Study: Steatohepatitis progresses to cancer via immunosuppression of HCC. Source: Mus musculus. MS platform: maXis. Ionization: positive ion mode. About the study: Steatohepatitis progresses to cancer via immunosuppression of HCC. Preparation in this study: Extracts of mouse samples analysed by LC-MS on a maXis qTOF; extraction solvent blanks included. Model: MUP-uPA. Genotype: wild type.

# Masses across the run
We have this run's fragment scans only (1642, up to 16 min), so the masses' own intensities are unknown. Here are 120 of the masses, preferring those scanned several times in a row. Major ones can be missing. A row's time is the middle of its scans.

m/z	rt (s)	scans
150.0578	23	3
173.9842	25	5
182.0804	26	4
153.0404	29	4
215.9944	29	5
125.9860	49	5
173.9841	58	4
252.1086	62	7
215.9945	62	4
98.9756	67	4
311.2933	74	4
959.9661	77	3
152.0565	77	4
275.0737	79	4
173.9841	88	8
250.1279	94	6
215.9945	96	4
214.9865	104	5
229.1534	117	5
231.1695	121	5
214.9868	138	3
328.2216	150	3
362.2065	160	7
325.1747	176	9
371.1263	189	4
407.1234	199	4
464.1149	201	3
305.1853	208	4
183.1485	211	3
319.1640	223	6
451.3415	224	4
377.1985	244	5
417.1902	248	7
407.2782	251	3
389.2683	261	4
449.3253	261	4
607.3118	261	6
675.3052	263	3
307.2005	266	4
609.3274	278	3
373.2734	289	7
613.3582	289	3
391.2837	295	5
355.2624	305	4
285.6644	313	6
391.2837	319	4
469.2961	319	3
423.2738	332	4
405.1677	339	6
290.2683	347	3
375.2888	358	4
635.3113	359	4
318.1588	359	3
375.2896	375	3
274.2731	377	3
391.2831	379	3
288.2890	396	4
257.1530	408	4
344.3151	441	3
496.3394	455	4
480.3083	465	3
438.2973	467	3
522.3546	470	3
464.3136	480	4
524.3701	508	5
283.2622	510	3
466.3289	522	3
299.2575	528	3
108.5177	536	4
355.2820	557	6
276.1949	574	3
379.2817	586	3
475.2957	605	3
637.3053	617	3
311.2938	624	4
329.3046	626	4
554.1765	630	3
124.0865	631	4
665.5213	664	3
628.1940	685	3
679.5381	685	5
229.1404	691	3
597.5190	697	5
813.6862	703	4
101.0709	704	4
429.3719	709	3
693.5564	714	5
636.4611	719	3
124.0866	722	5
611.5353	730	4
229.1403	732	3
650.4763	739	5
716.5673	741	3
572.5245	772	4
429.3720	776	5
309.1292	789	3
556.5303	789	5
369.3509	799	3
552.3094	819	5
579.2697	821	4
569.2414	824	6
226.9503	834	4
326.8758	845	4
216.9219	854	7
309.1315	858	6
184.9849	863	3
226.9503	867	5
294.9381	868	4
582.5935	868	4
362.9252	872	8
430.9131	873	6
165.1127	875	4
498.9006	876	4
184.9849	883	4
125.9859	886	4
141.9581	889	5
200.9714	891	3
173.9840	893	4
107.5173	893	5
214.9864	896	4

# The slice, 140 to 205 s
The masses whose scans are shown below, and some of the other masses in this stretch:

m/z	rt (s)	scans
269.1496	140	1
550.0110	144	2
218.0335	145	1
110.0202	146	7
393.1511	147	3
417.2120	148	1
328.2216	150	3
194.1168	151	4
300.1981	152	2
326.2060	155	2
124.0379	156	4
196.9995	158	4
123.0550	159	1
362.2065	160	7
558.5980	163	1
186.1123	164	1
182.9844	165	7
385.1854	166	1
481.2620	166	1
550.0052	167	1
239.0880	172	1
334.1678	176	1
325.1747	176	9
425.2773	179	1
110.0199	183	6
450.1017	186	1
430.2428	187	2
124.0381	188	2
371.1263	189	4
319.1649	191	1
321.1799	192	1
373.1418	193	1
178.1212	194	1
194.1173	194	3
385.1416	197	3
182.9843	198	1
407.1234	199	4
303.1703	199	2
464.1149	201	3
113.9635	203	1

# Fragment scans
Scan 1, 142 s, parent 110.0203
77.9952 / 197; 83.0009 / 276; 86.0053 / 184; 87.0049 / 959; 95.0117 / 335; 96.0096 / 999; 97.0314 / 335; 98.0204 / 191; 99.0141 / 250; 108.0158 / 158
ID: Likely inorganic or metal-containing ion. This scan alone may not settle the call. (p = 0.80)

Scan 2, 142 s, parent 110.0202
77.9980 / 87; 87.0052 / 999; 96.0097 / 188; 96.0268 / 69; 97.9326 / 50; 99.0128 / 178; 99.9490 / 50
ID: Likely inorganic or metal-containing ion. This scan alone may not settle the call. (p = 0.80)

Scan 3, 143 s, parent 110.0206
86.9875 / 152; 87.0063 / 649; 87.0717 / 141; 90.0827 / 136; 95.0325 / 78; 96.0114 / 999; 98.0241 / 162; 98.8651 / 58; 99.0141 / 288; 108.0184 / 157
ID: No formula scored well. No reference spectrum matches.

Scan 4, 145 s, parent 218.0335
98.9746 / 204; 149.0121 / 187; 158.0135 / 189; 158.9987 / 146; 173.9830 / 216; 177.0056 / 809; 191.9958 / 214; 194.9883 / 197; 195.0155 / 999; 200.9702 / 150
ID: Precursor loses C2H4O2 to 158.0135. No formula scored well. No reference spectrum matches.

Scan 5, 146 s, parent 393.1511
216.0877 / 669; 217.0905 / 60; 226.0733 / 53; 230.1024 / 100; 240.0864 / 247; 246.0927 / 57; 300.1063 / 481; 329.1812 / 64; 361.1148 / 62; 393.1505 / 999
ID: [M+H]+ of C16H20N6O6; best candidate, uncertain: COC(=O)NC(C(=O)OC)C(O)Cc1c(C)nc2n(C)c3nc[nH]c3c(=O)n12. (p = 0.60).
Peaks: 226.0733 C11H8N5O+ | 393.1505 C16H21N6O6+ precursor
Possible structures for C16H20N6O6 [M+H]+ (probability): 60% COC(=O)NC(C(=O)OC)C(O)Cc1c(C)nc2n(C)c3nc[nH]c3c(=O)n12 | 3% COC(=O)NC(CC(O)c1c(C)nc2n(C)c3nc[nH]c3c(=O)n12)C(=O)OC (in silico) | 37% not listed

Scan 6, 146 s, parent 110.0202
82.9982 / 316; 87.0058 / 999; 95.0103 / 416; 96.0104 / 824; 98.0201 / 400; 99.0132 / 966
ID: Likely inorganic or metal-containing ion. This scan alone may not settle the call. (p = 0.80)

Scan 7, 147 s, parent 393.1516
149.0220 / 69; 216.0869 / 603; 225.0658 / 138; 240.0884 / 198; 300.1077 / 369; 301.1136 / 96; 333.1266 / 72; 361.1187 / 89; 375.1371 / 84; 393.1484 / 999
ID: [M+H]+ of C16H20N6O6; best candidate, uncertain: COC(=O)NC(C(=O)OC)C(O)Cc1c(C)nc2n(C)c3nc[nH]c3c(=O)n12. This scan alone may not settle the call. (p = 0.61).
Peaks: 225.0658 C13H9N2O2+ | 300.1077 C14H14N5O3+ | 333.1266 C14H17N6O4+ | 375.1371 C16H19N6O5+ | 393.1484 C16H21N6O6+ precursor
Possible structures for C16H20N6O6 [M+H]+ (probability): 61% COC(=O)NC(C(=O)OC)C(O)Cc1c(C)nc2n(C)c3nc[nH]c3c(=O)n12 | 39% not listed

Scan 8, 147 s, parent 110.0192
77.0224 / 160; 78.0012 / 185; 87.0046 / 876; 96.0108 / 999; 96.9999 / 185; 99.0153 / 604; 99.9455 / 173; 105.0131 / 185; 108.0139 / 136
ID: Likely inorganic or metal-containing ion. (p = 0.81)

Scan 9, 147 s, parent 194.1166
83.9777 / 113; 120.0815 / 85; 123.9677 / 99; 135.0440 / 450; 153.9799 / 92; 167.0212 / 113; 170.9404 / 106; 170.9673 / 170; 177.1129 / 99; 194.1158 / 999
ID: Composition C11H16NO2+; not identified further. This scan alone may not settle the call.

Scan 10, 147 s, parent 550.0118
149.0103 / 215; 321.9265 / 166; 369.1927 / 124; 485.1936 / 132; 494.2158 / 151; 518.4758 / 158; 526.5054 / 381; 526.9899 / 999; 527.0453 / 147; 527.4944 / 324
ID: No formula scored well. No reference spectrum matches.

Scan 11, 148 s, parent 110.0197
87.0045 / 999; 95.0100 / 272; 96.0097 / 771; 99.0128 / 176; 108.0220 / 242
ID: Likely inorganic or metal-containing ion. This scan alone may not settle the call. (p = 0.80)

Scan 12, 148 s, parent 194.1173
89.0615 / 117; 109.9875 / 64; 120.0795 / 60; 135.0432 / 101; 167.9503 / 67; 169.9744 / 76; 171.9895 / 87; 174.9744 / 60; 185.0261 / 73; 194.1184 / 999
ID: Composition C11H16NO2+; not identified further. This scan alone may not settle the call.

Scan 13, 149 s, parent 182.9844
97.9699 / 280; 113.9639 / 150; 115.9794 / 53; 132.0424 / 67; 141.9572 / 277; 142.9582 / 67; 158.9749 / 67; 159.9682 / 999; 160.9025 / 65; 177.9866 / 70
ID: Likely inorganic or metal-containing ion. (p = 0.80)

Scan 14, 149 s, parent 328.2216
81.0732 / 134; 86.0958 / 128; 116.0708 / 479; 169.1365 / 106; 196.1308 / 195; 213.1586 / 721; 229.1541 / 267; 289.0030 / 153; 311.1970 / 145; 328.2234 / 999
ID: Composition C16H30N3O4+; not identified further. This scan alone may not settle the call. (p = 0.93).
Peaks: 86.0958 C5H12N+ | 116.0708 C5H10NO2+ | 196.1308 C6H18N3O4+ | 213.1586 C11H21N2O2+ | 229.1541 C11H21N2O3+ | 311.1970 C16H27N2O4+ | 328.2234 C16H30N3O4+ precursor
Possible structures for C16H29N3O4 [M+H]+ (probability): 11% Val-Leu-Pro, CC(C)CC(NC(=O)C(N)C(C)C)C(=O)N1CCCC1C(=O)O | 11% Val-Ile-Pro, CCC(C)C(NC(=O)C(N)C(C)C)C(=O)N1CCCC1C(=O)O | 11% Leu-Val-Pro, CC(C)CC(N)C(=O)NC(C(=O)N1CCCC1C(=O)O)C(C)C | 7% Ile-Val-Pro, CCC(C)C(N)C(=O)NC(C(=O)N1CCCC1C(=O)O)C(C)C | 60% not listed

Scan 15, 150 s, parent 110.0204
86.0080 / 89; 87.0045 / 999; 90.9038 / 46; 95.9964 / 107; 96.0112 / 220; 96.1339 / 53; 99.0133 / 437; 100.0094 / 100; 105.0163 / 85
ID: Likely inorganic or metal-containing ion. This scan alone may not settle the call. (p = 0.80)

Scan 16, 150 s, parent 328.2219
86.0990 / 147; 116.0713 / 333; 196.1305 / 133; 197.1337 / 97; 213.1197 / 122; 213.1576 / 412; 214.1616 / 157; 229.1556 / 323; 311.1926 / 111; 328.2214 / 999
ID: Composition C16H30N3O4+; not identified further. This scan alone may not settle the call. (p = 0.92).
Peaks: 116.0713 C5H10NO2+ | 196.1305 C6H18N3O4+ | 197.1337 C15H17+ | 213.1576 C11H21N2O2+ | 229.1556 C11H21N2O3+ | 328.2214 C16H30N3O4+ precursor
Possible structures for C16H29N3O4 [M+H]+ (probability): 13% Val-Ile-Pro, CCC(C)C(NC(=O)C(N)C(C)C)C(=O)N1CCCC1C(=O)O | 9% Val-Leu-Pro, CC(C)CC(NC(=O)C(N)C(C)C)C(=O)N1CCCC1C(=O)O | 8% Leu-Val-Pro, CC(C)CC(N)C(=O)NC(C(=O)N1CCCC1C(=O)O)C(C)C | 7% Ile-Val-Pro, CCC(C)C(N)C(=O)NC(C(=O)N1CCCC1C(=O)O)C(C)C | 63% not listed

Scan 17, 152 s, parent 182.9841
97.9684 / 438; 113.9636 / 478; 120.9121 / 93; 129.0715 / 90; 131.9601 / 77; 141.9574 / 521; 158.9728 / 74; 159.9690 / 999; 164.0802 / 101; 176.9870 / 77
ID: Likely inorganic or metal-containing ion. (p = 0.80)

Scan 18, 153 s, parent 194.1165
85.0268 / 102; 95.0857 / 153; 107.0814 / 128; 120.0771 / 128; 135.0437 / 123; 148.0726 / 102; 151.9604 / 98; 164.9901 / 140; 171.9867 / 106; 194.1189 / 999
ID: Best ion formula, uncertain: C11H16NO2+. This scan alone may not settle the call.

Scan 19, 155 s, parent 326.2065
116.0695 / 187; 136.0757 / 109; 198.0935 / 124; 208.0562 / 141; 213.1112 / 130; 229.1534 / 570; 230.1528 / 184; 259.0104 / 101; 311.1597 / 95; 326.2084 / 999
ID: Best ion formula, uncertain: C16H28N3O4+. This scan alone may not settle the call. (p = 0.69).
Peaks: 116.0695 C5H10NO2+ | 136.0757 C8H10NO+ | 213.1112 C11H17O4+ | 229.1534 C11H21N2O3+ | 230.1528 C15H20NO+ | 326.2084 C16H28N3O4+ precursor
Possible structures for C16H27N3O4 [M+H]+ (probability): 9% Pro-Pro-Ile, CCC(C)C(NC(=O)C1CCCN1C(=O)C1CCCN1)C(=O)O | 6% CC(C)C(NC(=O)C1CCN(C(=O)C2CCCN2)CC1)C(=O)O | 4% Pro-Pro-Leu, CC(C)CC(NC(=O)C1CCCN1C(=O)C1CCCN1)C(=O)O | 81% not listed

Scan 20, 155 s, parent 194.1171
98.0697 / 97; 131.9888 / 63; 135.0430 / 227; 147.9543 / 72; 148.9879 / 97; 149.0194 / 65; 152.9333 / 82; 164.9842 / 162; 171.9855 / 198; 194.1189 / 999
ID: Composition C11H16NO2+; not identified further. This scan alone may not settle the call.

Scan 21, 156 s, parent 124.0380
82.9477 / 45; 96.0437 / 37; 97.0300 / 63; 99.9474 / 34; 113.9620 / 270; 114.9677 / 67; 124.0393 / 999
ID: Composition C6H6NO2+; not identified further. This scan alone may not settle the call.

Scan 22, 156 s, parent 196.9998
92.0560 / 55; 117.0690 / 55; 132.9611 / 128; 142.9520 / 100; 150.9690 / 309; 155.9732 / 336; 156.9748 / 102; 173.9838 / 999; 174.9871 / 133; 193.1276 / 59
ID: Likely inorganic or metal-containing ion. (p = 0.80)

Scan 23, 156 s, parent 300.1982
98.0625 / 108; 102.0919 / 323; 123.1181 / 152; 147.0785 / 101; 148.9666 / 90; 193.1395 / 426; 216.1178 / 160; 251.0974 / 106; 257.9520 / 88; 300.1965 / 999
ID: Low-mass fragments fit 123.1181 C9H15+. No formula scored well. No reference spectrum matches.

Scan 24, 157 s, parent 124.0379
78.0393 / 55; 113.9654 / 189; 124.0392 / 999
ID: Composition C6H6NO2+; not identified further. This scan alone may not settle the call.

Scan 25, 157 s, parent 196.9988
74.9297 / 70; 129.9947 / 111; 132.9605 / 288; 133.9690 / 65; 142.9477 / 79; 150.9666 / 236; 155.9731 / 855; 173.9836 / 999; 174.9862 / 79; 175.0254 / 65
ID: Likely inorganic or metal-containing ion. (p = 0.80)

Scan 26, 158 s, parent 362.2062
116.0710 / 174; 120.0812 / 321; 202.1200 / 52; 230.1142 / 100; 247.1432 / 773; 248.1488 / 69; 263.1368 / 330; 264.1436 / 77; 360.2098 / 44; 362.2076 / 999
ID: [M+H]+ of C19H27N3O4; a weak lead is Val-Phe-Pro, CC(C)C(N)C(=O)NC(Cc1ccccc1)C(=O)N1CCCC1C(=O)O or something close to it. (p = 0.51). Likely class: Carboxylic acids and derivatives.
Peaks: 116.0710 C5H10NO2+ | 120.0812 C8H10N+ | 230.1142 C9H16N3O4+ | 247.1432 C14H19N2O2+ | 263.1368 C14H19N2O3+ | 362.2076 C19H28N3O4+ precursor

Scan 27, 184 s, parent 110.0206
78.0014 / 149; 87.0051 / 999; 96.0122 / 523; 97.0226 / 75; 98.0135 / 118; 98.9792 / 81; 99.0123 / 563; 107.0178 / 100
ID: Likely inorganic or metal-containing ion. This scan alone may not settle the call. (p = 0.90)

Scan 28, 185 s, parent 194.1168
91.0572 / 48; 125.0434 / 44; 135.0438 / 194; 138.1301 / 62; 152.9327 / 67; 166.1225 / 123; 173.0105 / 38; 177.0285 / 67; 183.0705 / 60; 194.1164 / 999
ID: Best ion formula, uncertain: C11H16NO2+.

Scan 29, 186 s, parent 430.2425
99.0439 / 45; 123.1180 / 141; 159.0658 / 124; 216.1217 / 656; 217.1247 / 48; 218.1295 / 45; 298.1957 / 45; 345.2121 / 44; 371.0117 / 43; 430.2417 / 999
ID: [M+H]+ of C21H35NO8; best candidate, uncertain: COC(=O)CCC(=O)OCCN1C(C)(C)CC(OC(=O)CCC(=O)OC)CC1(C)C. (p = 0.63). Likely class: Carboxylic acids and derivatives. This scan alone may not settle the call.
Peaks: 99.0439 C5H7O2+ | 123.1180 C9H15+ | 159.0658 C7H11O4+ | 216.1217 C10H18NO4+ | 430.2417 C21H36NO8+ precursor
Possible structures for C21H35NO8 [M+H]+ (probability): 63% COC(=O)CCC(=O)OCCN1C(C)(C)CC(OC(=O)CCC(=O)OC)CC1(C)C | 37% not listed

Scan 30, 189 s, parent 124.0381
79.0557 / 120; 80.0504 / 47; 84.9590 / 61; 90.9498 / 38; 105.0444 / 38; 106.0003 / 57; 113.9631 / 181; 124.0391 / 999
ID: Composition C6H6NO2+; not identified further. This scan alone may not settle the call.

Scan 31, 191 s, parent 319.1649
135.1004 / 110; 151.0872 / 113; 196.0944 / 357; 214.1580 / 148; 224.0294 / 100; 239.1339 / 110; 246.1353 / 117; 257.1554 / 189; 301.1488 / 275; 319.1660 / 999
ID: Best ion formula, uncertain: C17H23N2O4+. This scan alone may not settle the call.

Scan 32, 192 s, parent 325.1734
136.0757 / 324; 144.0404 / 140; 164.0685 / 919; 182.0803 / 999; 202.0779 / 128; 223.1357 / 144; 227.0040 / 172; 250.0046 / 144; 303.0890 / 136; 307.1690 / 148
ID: Best ion formula, uncertain: C16H25N2O5+. This scan alone may not settle the call. (p = 0.61).
Peaks: 136.0757 C8H10NO+ | 182.0803 C9H12NO3+

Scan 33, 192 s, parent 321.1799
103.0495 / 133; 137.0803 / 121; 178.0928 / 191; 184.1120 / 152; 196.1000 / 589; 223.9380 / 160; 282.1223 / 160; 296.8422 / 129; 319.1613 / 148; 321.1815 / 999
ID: Best ion formula, uncertain: C17H25N2O4+. This spectrum alone may not be enough to confirm it.

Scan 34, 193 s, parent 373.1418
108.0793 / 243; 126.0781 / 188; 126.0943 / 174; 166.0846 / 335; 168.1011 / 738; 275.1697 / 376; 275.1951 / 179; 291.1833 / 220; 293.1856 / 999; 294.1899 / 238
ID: Precursor loses SO3 to 293.1856. No formula scored well. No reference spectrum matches.

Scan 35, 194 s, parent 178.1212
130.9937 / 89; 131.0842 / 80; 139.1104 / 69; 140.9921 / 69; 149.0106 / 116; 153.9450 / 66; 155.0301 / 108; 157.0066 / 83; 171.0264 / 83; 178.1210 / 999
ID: Best ion formula, uncertain: C11H16NO+. This scan alone may not settle the call.

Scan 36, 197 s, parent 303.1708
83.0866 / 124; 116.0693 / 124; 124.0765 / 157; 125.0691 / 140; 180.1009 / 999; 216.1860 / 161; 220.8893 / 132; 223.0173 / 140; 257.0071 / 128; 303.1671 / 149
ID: Ion C17H23N2O3+, likely [M+H]+ of C17H22N2O3; structure open. This scan alone may not settle the call. (p = 0.75).
Peaks: 83.0866 C6H11+ | 116.0693 C5H10NO2+ | 124.0765 C7H10NO+ | 125.0691 C6H9N2O+ | 180.1009 C10H14NO2+ | 303.1671 C17H23N2O3+ precursor

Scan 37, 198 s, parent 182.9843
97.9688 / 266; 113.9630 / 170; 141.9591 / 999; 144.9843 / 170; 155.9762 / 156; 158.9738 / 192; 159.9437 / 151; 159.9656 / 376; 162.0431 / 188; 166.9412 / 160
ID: Likely inorganic or metal-containing ion. This scan alone may not settle the call. (p = 0.78)

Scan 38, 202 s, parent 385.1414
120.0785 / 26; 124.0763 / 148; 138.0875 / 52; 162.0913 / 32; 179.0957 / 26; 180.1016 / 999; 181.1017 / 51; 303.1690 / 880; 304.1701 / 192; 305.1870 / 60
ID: Best ion formula, uncertain: C17H25N2O6S+. This scan alone may not settle the call. (p = 0.72).
Peaks: 124.0763 C7H10NO+ | 180.1016 C10H14NO2+ | 303.1690 C17H23N2O3+ | 305.1870 C17H25N2O3+

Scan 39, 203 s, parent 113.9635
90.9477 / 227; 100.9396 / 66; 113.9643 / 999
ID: Likely inorganic or metal-containing ion. This scan alone may not settle the call. (p = 0.74)

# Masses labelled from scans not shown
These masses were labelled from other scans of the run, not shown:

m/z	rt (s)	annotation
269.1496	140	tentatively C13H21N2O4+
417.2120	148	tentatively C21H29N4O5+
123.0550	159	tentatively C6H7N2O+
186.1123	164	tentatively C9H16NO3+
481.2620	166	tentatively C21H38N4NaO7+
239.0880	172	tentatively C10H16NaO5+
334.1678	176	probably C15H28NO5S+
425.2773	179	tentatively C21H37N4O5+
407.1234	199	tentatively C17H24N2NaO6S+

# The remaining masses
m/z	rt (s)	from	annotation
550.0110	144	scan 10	not assigned
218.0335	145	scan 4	not assigned
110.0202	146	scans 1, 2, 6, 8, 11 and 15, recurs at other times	probably an inorganic or metal-containing ion (perhaps background, or a peak's tail)
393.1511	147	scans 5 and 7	tentatively COC(=O)NC(C(=O)OC)C(O)Cc1c(C)nc2n(C)c3nc[nH]c3c(=O)n12, C16H20N6O6 [M+H]+
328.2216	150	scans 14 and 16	probably C16H30N3O4+
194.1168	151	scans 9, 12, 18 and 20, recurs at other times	probably C11H16NO2+ (perhaps background, or a peak's tail)
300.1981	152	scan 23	not assigned
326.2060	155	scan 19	tentatively C16H28N3O4+
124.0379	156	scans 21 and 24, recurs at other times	probably C6H6NO2+ (perhaps background, or a peak's tail)
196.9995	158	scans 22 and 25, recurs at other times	probably an inorganic or metal-containing ion (perhaps background, or a peak's tail)
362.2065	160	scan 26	tentatively Val-Phe-Pro or an isomer, C19H27N3O4 [M+H]+
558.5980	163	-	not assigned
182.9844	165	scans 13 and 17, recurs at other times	probably an inorganic or metal-containing ion (perhaps background, or a peak's tail)
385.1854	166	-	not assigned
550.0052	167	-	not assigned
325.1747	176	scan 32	tentatively C16H25N2O5+
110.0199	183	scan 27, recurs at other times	probably an inorganic or metal-containing ion (perhaps background, or a peak's tail)
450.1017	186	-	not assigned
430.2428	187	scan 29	tentatively COC(=O)CCC(=O)OCCN1C(C)(C)CC(OC(=O)CCC(=O)OC)CC1(C)C, C21H35NO8 [M+H]+, usually a lab contaminant
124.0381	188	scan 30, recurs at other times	probably C6H6NO2+ (perhaps background, or a peak's tail)
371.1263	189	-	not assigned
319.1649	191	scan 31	tentatively C17H23N2O4+
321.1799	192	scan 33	tentatively C17H25N2O4+
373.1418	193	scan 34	not assigned
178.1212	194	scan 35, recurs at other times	tentatively C11H16NO+ (perhaps background, or a peak's tail)
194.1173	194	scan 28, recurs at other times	tentatively C11H16NO2+ (perhaps background, or a peak's tail)
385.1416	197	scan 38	tentatively C17H25N2O6S+
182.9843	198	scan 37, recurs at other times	probably an inorganic or metal-containing ion (perhaps background, or a peak's tail)
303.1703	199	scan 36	probably C17H22N2O3 [M+H]+
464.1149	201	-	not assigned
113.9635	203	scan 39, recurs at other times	probably an inorganic or metal-containing ion (perhaps background, or a peak's tail)